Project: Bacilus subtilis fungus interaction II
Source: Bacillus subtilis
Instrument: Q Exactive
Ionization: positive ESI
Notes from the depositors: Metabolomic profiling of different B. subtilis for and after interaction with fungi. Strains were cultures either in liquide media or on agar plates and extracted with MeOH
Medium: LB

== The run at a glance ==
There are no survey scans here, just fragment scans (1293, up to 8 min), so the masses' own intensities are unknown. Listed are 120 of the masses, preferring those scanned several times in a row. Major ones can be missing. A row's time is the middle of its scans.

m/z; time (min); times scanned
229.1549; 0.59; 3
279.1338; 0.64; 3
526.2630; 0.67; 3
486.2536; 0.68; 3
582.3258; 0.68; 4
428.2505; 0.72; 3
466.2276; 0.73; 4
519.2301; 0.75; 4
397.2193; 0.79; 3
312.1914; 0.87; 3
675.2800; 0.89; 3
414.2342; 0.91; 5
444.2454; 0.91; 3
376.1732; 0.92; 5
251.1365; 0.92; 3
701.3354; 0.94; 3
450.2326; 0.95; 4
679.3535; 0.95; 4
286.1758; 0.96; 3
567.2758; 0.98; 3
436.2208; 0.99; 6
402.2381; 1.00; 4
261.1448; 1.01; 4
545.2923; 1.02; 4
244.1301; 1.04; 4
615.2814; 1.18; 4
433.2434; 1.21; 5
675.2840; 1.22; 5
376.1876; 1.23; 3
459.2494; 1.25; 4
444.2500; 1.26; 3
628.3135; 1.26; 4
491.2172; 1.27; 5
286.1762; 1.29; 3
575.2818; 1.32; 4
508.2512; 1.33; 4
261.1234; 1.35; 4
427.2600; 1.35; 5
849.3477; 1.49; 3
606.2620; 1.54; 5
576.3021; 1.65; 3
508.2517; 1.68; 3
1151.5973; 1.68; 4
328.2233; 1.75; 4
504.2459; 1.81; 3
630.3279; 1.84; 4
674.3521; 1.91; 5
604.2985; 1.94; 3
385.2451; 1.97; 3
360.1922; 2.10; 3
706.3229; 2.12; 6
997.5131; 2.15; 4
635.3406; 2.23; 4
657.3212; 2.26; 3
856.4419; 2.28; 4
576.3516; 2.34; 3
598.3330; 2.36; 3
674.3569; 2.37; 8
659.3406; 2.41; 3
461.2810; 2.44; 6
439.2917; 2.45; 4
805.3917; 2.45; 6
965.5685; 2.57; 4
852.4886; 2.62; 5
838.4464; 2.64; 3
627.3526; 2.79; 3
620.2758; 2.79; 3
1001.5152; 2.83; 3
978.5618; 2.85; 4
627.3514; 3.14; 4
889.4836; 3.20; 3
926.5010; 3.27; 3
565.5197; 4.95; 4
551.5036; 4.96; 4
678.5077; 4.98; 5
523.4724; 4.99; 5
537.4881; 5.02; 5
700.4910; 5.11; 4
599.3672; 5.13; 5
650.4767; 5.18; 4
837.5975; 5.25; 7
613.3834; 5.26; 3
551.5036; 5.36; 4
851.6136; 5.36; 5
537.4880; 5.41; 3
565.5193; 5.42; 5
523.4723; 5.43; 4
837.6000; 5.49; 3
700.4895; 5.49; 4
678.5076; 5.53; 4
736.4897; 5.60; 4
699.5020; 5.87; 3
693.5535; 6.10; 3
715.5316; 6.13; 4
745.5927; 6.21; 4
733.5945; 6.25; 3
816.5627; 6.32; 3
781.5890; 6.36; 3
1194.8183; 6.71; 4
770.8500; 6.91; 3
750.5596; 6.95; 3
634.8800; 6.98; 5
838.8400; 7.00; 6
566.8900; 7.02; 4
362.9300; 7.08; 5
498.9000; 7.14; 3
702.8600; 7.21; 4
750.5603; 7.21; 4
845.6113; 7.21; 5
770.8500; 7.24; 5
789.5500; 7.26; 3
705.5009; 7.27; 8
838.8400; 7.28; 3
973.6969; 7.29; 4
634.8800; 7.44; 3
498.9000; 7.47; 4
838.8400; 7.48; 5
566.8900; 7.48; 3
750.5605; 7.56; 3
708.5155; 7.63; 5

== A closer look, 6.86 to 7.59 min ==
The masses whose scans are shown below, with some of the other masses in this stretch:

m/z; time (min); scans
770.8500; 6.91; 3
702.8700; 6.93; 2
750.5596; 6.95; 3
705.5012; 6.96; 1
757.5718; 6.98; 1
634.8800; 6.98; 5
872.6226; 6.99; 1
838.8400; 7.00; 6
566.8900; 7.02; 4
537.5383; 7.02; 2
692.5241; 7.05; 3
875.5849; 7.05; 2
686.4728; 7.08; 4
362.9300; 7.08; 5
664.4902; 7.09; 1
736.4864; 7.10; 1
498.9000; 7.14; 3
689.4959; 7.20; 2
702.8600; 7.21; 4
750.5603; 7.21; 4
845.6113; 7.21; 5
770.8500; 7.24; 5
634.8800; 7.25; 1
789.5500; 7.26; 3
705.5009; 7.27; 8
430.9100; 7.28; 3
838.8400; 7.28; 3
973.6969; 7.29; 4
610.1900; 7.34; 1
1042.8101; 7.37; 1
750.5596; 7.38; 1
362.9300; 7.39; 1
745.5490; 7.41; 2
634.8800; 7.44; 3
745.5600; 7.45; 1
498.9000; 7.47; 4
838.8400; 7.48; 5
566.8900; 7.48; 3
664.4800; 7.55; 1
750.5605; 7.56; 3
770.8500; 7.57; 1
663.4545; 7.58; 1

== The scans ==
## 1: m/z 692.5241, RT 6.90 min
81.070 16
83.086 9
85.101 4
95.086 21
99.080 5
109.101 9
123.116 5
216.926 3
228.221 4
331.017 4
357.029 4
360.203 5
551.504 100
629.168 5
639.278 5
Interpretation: [M+H]+ of PE 32:0, C37H74NO8P (rule-based lipid annotation).
Peak formulas, by exact mass: 551.504 C35H67O4+; 123.116 C9H15+; 109.101 C8H13+; 99.080 C6H11O+; 95.086 C7H11+; 85.101 C6H13+; 83.086 C6H11+; 81.070 C6H9+

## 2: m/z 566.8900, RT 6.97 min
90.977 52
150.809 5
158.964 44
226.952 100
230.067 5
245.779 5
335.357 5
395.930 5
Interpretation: Reads as salt cluster ion. (p = 0.80)

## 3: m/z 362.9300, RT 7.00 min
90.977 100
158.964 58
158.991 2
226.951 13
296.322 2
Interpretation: Reads as salt cluster ion. (p = 0.97)

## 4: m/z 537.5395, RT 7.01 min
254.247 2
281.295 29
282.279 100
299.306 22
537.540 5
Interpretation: Likely N-[2-(hexadecanoylamino)ethyl]hexadecanamide, CCCCCCCCCCCCCCCC(=O)NCCNC(=O)CCCCCCCCCCCCCCC or a close isomer (C34H68N2O2, [M+H]+). (p = 0.73).
Peak formulas, by exact mass: 537.540 C34H69N2O2+ precursor; 299.306 C18H39N2O+; 282.279 C18H36NO+; 281.295 C18H37N2+

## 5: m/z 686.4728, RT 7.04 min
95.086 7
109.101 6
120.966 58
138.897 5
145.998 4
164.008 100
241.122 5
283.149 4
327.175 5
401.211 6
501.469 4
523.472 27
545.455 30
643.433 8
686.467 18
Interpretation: Likely formula C35H70NO8P ([M+Na]+, ion C35H70NNaO8P+). (p = 0.93).
Peak formulas, by exact mass: 686.467 C35H70NNaO8P+ precursor; 643.433 C33H65NaO8P+ loss of C2H5N; 545.455 C33H62NaO4+; 501.469 C34H61O2+; 241.122 C16H17O2+; 164.008 C2H8NNaO4P+; 145.998 C2H6NNaO3P+; 109.101 C8H13+; 95.086 C7H11+

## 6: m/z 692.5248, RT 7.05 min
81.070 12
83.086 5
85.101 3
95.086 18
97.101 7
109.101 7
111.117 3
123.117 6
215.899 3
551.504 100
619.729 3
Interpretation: phosphatidylethanolamine; PE 32:0; C37H74NO8P; [M+H]+.
Peak formulas, by exact mass: 551.504 C35H67O4+; 123.117 C9H15+; 109.101 C8H13+; 97.101 C7H13+; 95.086 C7H11+; 83.086 C6H11+; 81.070 C6H9+

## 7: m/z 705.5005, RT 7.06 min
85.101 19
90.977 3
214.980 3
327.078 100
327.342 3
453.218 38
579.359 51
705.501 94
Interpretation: Ion formula probably C45H70O4P+. (p = 0.67).
Peak formulas, by exact mass: 705.501 C45H70O4P+ precursor; 579.359 C36H52O4P+; 453.218 C27H34O4P+; 327.078 C18H16O4P+; 85.101 C6H13+
Candidates for C45H69O4P [M+H]+, with the chance of each: 9% tris(2-nonylphenyl) phosphate, CCCCCCCCCc1ccccc1OP(=O)(Oc1ccccc1CCCCCCCCC)Oc1ccccc1CCCCCCCCC; 7% tris[2-(7-methyloctyl)phenyl] phosphate, CC(C)CCCCCCc1ccccc1OP(=O)(Oc1ccccc1CCCCCCC(C)C)Oc1ccccc1CCCCCCC(C)C; 7% tris(4-nonylphenyl) phosphate, CCCCCCCCCc1ccc(OP(=O)(Oc2ccc(CCCCCCCCC)cc2)Oc2ccc(CCCCCCCCC)cc2)cc1; 4% CCCCCCC(C)(C)c1ccc(OP(=O)(Oc2ccc(C(C)(C)CCCCCC)cc2)Oc2ccc(C(C)(C)CCCCCC)cc2)cc1 (in silico); 73% something else

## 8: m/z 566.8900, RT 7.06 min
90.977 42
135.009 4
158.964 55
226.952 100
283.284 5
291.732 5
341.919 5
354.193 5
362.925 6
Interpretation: Reads as salt cluster ion. (p = 0.80)

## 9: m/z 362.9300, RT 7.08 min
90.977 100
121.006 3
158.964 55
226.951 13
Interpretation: Reads as salt cluster ion. (p = 0.97)

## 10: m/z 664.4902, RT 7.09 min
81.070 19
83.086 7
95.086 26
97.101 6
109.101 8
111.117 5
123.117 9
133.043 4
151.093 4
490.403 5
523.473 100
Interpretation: Lipid: PE 30:0 (C35H70NO8P, [M+H]+).
Peak formulas, by exact mass: 523.473 C33H63O4+; 490.403 C27H57NO4P+; 123.117 C9H15+; 111.117 C8H15+; 109.101 C8H13+; 97.101 C7H13+; 95.086 C7H11+; 83.086 C6H11+; 81.070 C6H9+

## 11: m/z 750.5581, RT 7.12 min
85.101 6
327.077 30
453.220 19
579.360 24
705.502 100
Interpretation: Losses from the precursor: C2H7N to 705.502. Fragments with one fitting formula: 85.101 C6H13+.

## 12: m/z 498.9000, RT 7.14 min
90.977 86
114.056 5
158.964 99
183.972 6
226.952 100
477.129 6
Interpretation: Reads as salt cluster ion. (p = 0.96)

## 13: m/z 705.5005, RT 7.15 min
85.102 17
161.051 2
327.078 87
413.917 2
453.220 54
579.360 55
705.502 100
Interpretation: Ion formula probably C45H70O4P+. (p = 0.67).
Peak formulas, by exact mass: 705.502 C45H70O4P+ precursor; 579.360 C36H52O4P+; 453.220 C27H34O4P+; 327.078 C18H16O4P+; 85.102 C6H13+
Candidates for C45H69O4P [M+H]+, with the chance of each: 9% tris(2-nonylphenyl) phosphate, CCCCCCCCCc1ccccc1OP(=O)(Oc1ccccc1CCCCCCCCC)Oc1ccccc1CCCCCCCCC; 7% tris[2-(7-methyloctyl)phenyl] phosphate, CC(C)CCCCCCc1ccccc1OP(=O)(Oc1ccccc1CCCCCCC(C)C)Oc1ccccc1CCCCCCC(C)C; 7% tris(4-nonylphenyl) phosphate, CCCCCCCCCc1ccc(OP(=O)(Oc2ccc(CCCCCCCCC)cc2)Oc2ccc(CCCCCCCCC)cc2)cc1; 4% CCCCCCC(C)(C)c1ccc(OP(=O)(Oc2ccc(C(C)(C)CCCCCC)cc2)Oc2ccc(C(C)(C)CCCCCC)cc2)cc1 (in silico); 73% something else

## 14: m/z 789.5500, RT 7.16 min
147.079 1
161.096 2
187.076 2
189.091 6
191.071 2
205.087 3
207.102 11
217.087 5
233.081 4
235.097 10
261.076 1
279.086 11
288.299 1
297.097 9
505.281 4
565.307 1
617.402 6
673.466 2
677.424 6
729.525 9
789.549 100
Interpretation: Ion formula probably C44H78NaO10+. (p = 0.60).
Peak formulas, by exact mass: 789.549 C44H78NaO10+ precursor; 729.525 C42H74NaO8+ loss of C2H4O2; 677.424 C36H62NaO10+; 673.466 C38H66NaO8+; 617.402 C34H58NaO8+; 505.281 C26H42NaO8+; 297.097 C14H17O7+; 279.086 C14H15O6+; 261.076 C14H13O5+; 235.097 C13H15O4+; 233.081 C13H13O4+; 217.087 C13H13O3+; 207.102 C12H15O3+; 205.087 C12H13O3+; 191.071 C11H11O3+; 189.091 C12H13O2+; 187.076 C12H11O2+; 161.096 C11H13O+; 147.079 C8H12NaO+

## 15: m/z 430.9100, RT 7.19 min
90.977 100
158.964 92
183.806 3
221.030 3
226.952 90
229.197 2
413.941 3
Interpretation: Reads as salt cluster ion. (p = 0.80)

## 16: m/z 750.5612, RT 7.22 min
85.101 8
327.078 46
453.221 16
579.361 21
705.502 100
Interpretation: Losses from the precursor: C2H7N to 705.502. Fragments with one fitting formula: 85.101 C6H13+.

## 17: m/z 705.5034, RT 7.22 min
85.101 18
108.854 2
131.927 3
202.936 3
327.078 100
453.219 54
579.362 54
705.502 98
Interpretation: Ion formula probably C45H70O4P+. (p = 0.67).
Peak formulas, by exact mass: 705.502 C45H70O4P+ precursor; 579.362 C36H52O4P+; 453.219 C27H34O4P+; 327.078 C18H16O4P+; 85.101 C6H13+
Candidates for C45H69O4P [M+H]+, with the chance of each: 9% tris(2-nonylphenyl) phosphate, CCCCCCCCCc1ccccc1OP(=O)(Oc1ccccc1CCCCCCCCC)Oc1ccccc1CCCCCCCCC; 7% tris[2-(7-methyloctyl)phenyl] phosphate, CC(C)CCCCCCc1ccccc1OP(=O)(Oc1ccccc1CCCCCCC(C)C)Oc1ccccc1CCCCCCC(C)C; 7% tris(4-nonylphenyl) phosphate, CCCCCCCCCc1ccc(OP(=O)(Oc2ccc(CCCCCCCCC)cc2)Oc2ccc(CCCCCCCCC)cc2)cc1; 4% CCCCCCC(C)(C)c1ccc(OP(=O)(Oc2ccc(C(C)(C)CCCCCC)cc2)Oc2ccc(C(C)(C)CCCCCC)cc2)cc1 (in silico); 73% something else

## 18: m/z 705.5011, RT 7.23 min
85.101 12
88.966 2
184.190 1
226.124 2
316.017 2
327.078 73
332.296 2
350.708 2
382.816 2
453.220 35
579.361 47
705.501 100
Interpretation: Ion formula probably C45H70O4P+. (p = 0.67).
Peak formulas, by exact mass: 705.501 C45H70O4P+ precursor; 579.361 C36H52O4P+; 453.220 C27H34O4P+; 327.078 C18H16O4P+; 85.101 C6H13+
Candidates for C45H69O4P [M+H]+, with the chance of each: 9% tris(2-nonylphenyl) phosphate, CCCCCCCCCc1ccccc1OP(=O)(Oc1ccccc1CCCCCCCCC)Oc1ccccc1CCCCCCCCC; 7% tris[2-(7-methyloctyl)phenyl] phosphate, CC(C)CCCCCCc1ccccc1OP(=O)(Oc1ccccc1CCCCCCC(C)C)Oc1ccccc1CCCCCCC(C)C; 7% tris(4-nonylphenyl) phosphate, CCCCCCCCCc1ccc(OP(=O)(Oc2ccc(CCCCCCCCC)cc2)Oc2ccc(CCCCCCCCC)cc2)cc1; 4% CCCCCCC(C)(C)c1ccc(OP(=O)(Oc2ccc(C(C)(C)CCCCCC)cc2)Oc2ccc(C(C)(C)CCCCCC)cc2)cc1 (in silico); 73% something else

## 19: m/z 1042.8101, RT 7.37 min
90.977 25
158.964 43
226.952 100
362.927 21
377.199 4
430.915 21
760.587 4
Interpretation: Likely salt cluster ion: C15H11O26F6Na14+. (p = 0.90)

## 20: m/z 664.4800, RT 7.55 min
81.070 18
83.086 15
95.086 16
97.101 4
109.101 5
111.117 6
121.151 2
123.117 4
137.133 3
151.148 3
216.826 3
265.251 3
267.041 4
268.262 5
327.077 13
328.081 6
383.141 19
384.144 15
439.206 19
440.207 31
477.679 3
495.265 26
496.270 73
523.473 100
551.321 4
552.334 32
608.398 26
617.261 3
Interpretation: Fragments with one fitting formula: 111.117 C8H15+, 109.101 C8H13+, 95.086 C7H11+, 83.086 C6H11+, 81.070 C6H9+.

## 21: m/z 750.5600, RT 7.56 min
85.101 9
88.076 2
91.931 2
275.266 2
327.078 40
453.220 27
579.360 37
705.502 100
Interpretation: Losses from the precursor: C2H7N to 705.502. Fragments with one fitting formula: 85.101 C6H13+.

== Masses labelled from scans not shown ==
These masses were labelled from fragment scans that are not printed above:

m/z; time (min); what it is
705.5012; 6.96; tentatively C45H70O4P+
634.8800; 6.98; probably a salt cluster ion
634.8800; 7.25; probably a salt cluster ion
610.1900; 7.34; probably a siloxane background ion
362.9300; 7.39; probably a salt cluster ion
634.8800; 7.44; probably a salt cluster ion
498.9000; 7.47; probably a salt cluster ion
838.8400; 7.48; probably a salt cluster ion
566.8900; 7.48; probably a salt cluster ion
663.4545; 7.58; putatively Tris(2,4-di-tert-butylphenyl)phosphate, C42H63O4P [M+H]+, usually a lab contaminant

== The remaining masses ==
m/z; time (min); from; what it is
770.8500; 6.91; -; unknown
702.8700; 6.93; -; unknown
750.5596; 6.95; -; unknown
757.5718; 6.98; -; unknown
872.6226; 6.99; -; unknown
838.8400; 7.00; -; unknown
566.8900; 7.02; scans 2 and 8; probably a salt cluster ion
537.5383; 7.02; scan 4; likely N-[2-(hexadecanoylamino)ethyl]hexadecanamide or an isomer, C34H68N2O2 [M+H]+, usually a lab contaminant
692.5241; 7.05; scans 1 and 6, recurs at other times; PE 32:0, C37H74NO8P [M+H]+ (perhaps background, or a peak's tail)
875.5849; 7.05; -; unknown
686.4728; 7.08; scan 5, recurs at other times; probably C35H70NO8P [M+Na]+ (perhaps background, or a peak's tail)
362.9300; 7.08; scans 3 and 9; probably a salt cluster ion
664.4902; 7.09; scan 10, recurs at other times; PE 30:0, C35H70NO8P [M+H]+ (perhaps background, or a peak's tail)
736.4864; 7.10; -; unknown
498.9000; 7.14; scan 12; probably a salt cluster ion
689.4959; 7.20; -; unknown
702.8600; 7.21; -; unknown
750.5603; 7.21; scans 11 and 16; unknown
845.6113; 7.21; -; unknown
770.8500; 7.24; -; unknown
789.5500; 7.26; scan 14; tentatively C44H78NaO10+
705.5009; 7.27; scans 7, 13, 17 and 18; tentatively C45H70O4P+
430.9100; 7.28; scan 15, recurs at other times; probably a salt cluster ion (perhaps background, or a peak's tail)
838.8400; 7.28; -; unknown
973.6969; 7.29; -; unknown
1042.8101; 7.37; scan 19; probably a salt cluster ion
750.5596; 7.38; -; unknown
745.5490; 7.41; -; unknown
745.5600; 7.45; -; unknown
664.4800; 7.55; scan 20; unknown
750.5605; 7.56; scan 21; unknown
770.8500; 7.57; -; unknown